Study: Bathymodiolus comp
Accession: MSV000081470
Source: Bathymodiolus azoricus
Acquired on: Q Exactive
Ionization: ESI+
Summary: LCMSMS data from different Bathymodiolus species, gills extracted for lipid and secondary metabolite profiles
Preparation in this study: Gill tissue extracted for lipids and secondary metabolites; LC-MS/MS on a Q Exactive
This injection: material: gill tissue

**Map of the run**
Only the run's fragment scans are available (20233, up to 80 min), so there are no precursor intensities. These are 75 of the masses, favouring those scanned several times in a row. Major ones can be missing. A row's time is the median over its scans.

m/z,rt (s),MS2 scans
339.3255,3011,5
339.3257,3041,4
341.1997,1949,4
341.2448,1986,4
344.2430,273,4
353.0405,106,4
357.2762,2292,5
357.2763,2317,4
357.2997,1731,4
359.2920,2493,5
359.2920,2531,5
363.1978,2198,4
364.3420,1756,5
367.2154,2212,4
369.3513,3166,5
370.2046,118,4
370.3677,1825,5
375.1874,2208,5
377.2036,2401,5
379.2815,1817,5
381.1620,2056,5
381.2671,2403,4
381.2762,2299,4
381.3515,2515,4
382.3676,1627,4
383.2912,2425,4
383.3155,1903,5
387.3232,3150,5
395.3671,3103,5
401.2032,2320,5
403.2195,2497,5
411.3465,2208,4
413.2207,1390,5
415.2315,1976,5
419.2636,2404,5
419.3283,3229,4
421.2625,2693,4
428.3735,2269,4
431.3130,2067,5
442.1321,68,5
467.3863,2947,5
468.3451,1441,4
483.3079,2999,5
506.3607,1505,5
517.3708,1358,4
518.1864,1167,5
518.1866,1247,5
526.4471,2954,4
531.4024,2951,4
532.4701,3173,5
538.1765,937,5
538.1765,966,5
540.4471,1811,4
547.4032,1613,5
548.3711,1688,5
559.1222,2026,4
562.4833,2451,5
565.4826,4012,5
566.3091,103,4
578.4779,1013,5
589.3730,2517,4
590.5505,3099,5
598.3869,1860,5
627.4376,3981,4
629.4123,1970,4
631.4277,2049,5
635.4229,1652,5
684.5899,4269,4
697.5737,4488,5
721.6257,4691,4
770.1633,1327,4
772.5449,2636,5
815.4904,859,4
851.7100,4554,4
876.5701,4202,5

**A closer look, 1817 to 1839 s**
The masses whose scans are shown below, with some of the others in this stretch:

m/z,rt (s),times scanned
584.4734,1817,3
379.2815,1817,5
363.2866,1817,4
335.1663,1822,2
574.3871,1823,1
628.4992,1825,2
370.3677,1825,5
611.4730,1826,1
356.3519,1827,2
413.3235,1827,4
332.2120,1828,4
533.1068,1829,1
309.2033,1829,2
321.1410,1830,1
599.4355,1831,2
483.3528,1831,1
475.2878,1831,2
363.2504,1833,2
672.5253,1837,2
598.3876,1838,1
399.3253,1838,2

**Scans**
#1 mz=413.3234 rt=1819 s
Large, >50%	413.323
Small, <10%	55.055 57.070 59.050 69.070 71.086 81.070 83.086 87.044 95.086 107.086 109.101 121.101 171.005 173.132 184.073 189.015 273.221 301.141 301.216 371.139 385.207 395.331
Ion formula probably C22H46NaO5+. Another ion of the same compound would help confirm this.

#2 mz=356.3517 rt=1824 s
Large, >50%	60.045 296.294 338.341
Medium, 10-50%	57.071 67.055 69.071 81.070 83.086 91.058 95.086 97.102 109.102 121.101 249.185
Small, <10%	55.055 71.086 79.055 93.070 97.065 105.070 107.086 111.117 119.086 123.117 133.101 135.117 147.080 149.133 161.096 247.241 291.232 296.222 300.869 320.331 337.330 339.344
C22H46NO2+; most likely C22H45NO2 as [M+H]+. No structure assigned. (p = 0.96).
Annotated peaks: 149.133 C11H17+; 135.117 C10H15+; 133.101 C10H13+; 123.117 C9H15+; 121.101 C9H13+; 119.086 C9H11+; 111.117 C8H15+; 109.102 C8H13+; 107.086 C8H11+; 105.070 C8H9+; 97.102 C7H13+; 97.065 C6H9O+; 95.086 C7H11+; 93.070 C7H9+; 83.086 C6H11+; 81.070 C6H9+; 79.055 C6H7+; 71.086 C5H11+; 69.071 C5H9+; 67.055 C5H7+; 60.045 C2H6NO+; 57.071 C4H9+; 55.055 C4H7+

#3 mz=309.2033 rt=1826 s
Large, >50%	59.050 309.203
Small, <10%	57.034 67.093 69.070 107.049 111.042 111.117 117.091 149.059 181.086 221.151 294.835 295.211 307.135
[M+Na]+ of C16H30O4; best candidate, uncertain: 2,2,4-Trimethyl-1,3-pentadienol diisobutyrate, CC(C)C(=O)OCC(C)(C)C(OC(=O)C(C)C)C(C)C. (p = 0.52).
Annotated peaks: 309.203 C16H30NaO4+ (precursor); 221.151 C12H22NaO2+ (C4H8O2 lost); 117.091 C6H13O2+; 111.117 C8H15+; 111.042 C4H8NaO2+; 107.049 C7H7O+; 59.050 C3H7O+; 57.034 C3H5O+
Possible structures for C16H30O4 [M+Na]+ (probability): 2,2,4-Trimethyl-1,3-pentadienol diisobutyrate, CC(C)C(=O)OCC(C)(C)C(OC(=O)C(C)C)C(C)C: 52%; other: 48%

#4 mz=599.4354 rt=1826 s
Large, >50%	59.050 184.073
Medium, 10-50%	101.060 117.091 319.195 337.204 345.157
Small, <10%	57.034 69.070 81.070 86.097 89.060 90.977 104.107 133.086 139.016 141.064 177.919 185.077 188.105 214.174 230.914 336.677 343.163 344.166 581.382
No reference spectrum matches. Formula: undetermined. Small ions: 117.091 C6H13O2+, 101.060 C5H9O2+, 81.070 C6H9+, 57.034 C3H5O+.

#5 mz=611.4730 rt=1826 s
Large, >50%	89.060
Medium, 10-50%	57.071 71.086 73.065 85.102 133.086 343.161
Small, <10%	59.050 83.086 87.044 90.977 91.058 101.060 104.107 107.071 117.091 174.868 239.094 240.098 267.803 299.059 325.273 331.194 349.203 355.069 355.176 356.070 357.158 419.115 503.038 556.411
Tentatively CCCCCCCCCCCCCCOCCOCCOCCOCCOCCOCCOCCOCCOCCO or a related isomer (C32H66O10, [M+H]+). (p = 0.53).
Annotated peaks: 343.161 C13H27O10+; 133.086 C6H13O3+; 107.071 C4H11O3+; 101.060 C5H9O2+; 89.060 C4H9O2+; 87.044 C4H7O2+; 85.102 C6H13+; 83.086 C6H11+; 73.065 C4H9O+; 71.086 C5H11+; 59.050 C3H7O+; 57.071 C4H9+

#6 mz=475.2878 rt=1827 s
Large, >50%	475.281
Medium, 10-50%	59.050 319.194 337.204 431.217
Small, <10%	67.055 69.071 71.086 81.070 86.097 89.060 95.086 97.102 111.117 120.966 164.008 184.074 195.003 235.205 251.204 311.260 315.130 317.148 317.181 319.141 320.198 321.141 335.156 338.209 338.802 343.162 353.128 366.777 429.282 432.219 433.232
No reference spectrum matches. Formula: undetermined. Small ions: 111.117 C8H15+, 97.102 C7H13+, 95.086 C7H11+, 89.060 C4H9O2+, 86.097 C5H12N+, 81.070 C6H9+, 71.086 C5H11+, 69.071 C5H9+, 67.055 C5H7+, 59.050 C3H7O+.

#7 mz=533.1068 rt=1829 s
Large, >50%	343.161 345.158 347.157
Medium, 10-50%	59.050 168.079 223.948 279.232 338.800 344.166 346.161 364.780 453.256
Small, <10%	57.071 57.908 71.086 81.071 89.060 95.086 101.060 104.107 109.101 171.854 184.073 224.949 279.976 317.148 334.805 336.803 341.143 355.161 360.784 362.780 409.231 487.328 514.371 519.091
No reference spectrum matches. Formula: undetermined. Small ions: 109.101 C8H13+, 104.107 C5H14NO+, 95.086 C7H11+, 81.071 C6H9+, 59.050 C3H7O+.

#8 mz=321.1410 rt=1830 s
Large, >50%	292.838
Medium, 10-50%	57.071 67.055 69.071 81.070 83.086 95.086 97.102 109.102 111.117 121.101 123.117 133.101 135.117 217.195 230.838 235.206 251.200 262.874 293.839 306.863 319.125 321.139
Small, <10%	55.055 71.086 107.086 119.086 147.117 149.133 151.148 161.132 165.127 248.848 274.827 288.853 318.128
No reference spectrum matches. Formula: undetermined. Small ions: 135.117 C10H15+, 133.101 C10H13+, 123.117 C9H15+, 121.101 C9H13+, 119.086 C9H11+, 111.117 C8H15+, 109.102 C8H13+, 107.086 C8H11+, 97.102 C7H13+, 95.086 C7H11+, 83.086 C6H11+, 81.070 C6H9+, 71.086 C5H11+, 69.071 C5H9+, 67.055 C5H7+, 57.071 C4H9+, 55.055 C4H7+.

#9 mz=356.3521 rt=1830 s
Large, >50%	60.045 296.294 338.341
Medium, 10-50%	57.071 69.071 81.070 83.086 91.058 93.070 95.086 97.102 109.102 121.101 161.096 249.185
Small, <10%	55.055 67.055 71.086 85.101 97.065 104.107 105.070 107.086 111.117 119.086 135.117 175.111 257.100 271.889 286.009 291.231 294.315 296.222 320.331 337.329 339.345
C22H46NO2+; most likely C22H45NO2 as [M+H]+. No structure assigned.

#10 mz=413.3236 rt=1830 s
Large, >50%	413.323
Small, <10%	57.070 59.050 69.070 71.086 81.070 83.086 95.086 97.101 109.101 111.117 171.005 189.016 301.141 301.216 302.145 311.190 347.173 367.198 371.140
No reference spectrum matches. Formula: undetermined. Small ions: 111.117 C8H15+, 109.101 C8H13+, 97.101 C7H13+, 95.086 C7H11+, 83.086 C6H11+, 81.070 C6H9+, 71.086 C5H11+, 69.070 C5H9+, 57.070 C4H9+.

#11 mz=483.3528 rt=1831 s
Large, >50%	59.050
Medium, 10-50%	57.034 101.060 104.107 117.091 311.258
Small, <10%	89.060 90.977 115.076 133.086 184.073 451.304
Tentatively CC(O)COC(C)COC(C)COC(C)COCC(C)OCC(C)OCC(C)OCC(C)O or a related isomer (C24H50O9, [M+H]+). (p = 0.50).
Annotated peaks: 133.086 C6H13O3+; 117.091 C6H13O2+; 101.060 C5H9O2+; 89.060 C4H9O2+; 59.050 C3H7O+; 57.034 C3H5O+

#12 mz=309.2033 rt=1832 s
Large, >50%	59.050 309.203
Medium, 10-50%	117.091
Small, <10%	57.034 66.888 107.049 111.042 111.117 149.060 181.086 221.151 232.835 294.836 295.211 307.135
[M+Na]+ of C16H30O4; best candidate, uncertain: 2,2,4-Trimethyl-1,3-pentadienol diisobutyrate, CC(C)C(=O)OCC(C)(C)C(OC(=O)C(C)C)C(C)C. (p = 0.52).
Annotated peaks: 309.203 C16H30NaO4+ (precursor); 221.151 C12H22NaO2+ (C4H8O2 lost); 117.091 C6H13O2+; 111.117 C8H15+; 111.042 C4H8NaO2+; 59.050 C3H7O+; 57.034 C3H5O+
Possible structures for C16H30O4 [M+Na]+ (probability): 2,2,4-Trimethyl-1,3-pentadienol diisobutyrate, CC(C)C(=O)OCC(C)(C)C(OC(=O)C(C)C)C(C)C: 52%; other: 48%

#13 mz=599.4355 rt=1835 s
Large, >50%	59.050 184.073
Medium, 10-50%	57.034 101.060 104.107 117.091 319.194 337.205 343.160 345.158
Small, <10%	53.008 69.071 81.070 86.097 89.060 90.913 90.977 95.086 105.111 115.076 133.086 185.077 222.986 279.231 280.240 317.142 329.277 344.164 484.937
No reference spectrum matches. Formula: undetermined. Small ions: 133.086 C6H13O3+, 117.091 C6H13O2+, 104.107 C5H14NO+, 101.060 C5H9O2+, 89.060 C4H9O2+, 86.097 C5H12N+, 57.034 C3H5O+.

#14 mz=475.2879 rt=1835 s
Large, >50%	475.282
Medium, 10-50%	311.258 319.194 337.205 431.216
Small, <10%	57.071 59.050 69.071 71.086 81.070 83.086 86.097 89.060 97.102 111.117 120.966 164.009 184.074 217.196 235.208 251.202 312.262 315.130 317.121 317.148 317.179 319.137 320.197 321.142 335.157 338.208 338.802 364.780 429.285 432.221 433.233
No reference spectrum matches. Formula: undetermined. Mass differences fit CH2O2 to 429.285. Small ions: 111.117 C8H15+, 97.102 C7H13+, 89.060 C4H9O2+, 86.097 C5H12N+, 83.086 C6H11+, 81.070 C6H9+, 71.086 C5H11+, 69.071 C5H9+, 57.071 C4H9+.

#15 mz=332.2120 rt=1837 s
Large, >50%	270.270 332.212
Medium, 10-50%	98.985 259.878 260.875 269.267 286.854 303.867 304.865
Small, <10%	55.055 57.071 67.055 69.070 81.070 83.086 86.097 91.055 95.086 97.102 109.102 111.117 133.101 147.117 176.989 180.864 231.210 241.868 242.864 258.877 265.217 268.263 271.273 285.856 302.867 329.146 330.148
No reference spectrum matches. Formula: undetermined. Small ions: 97.102 C7H13+, 95.086 C7H11+, 83.086 C6H11+, 81.070 C6H9+, 69.070 C5H9+, 57.071 C4H9+.

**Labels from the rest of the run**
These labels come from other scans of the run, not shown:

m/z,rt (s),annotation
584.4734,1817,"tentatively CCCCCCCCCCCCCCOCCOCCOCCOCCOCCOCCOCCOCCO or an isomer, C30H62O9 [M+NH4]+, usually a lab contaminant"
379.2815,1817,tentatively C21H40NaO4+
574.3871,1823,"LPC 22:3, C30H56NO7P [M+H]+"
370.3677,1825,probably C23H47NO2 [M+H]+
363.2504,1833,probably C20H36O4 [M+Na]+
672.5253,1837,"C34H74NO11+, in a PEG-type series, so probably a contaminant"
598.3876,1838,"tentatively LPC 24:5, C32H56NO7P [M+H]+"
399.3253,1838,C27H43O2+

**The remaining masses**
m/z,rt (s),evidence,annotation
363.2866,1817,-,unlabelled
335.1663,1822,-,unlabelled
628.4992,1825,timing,"probably [M+NH4]+ of the molecule that gives 611.4730 (tentatively CCCCCCCCCCCCCCOCCOCCOCCOCCOCCOCCOCCOCCOCCO or an isomer), usually a lab contaminant"
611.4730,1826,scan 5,"tentatively CCCCCCCCCCCCCCOCCOCCOCCOCCOCCOCCOCCOCCOCCO or an isomer, C32H66O10 [M+H]+, usually a lab contaminant"
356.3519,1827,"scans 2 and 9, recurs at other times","probably C22H45NO2 [M+H]+ (perhaps background, or a peak's tail)"
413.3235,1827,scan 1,tentatively C22H46NaO5+
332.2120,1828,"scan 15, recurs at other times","unlabelled (perhaps background, or a peak's tail)"
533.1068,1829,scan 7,unlabelled
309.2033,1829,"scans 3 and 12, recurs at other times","tentatively 2,2,4-Trimethyl-1,3-pentadienol diisobutyrate, C16H30O4 [M+Na]+, usually a lab contaminant (perhaps background, or a peak's tail)"
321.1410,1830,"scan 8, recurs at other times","unlabelled (perhaps background, or a peak's tail)"
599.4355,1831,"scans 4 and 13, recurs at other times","unlabelled (perhaps background, or a peak's tail)"
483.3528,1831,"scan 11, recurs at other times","tentatively CC(O)COC(C)COC(C)COC(C)COCC(C)OCC(C)OCC(C)OCC(C)O or an isomer, C24H50O9 [M+H]+ (perhaps background, or a peak's tail)"
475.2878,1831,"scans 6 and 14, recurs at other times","unlabelled (perhaps background, or a peak's tail)"

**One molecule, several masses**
- At 1826 s, 2 masses probably come from one molecule, tentatively CCCCCCCCCCCCCCOCCOCCOCCOCCOCCOCCOCCOCCOCCO or an isomer (C32H66O10), usually a lab contaminant: 611.4730 [M+H]+ and 628.4992 [M+NH4]+.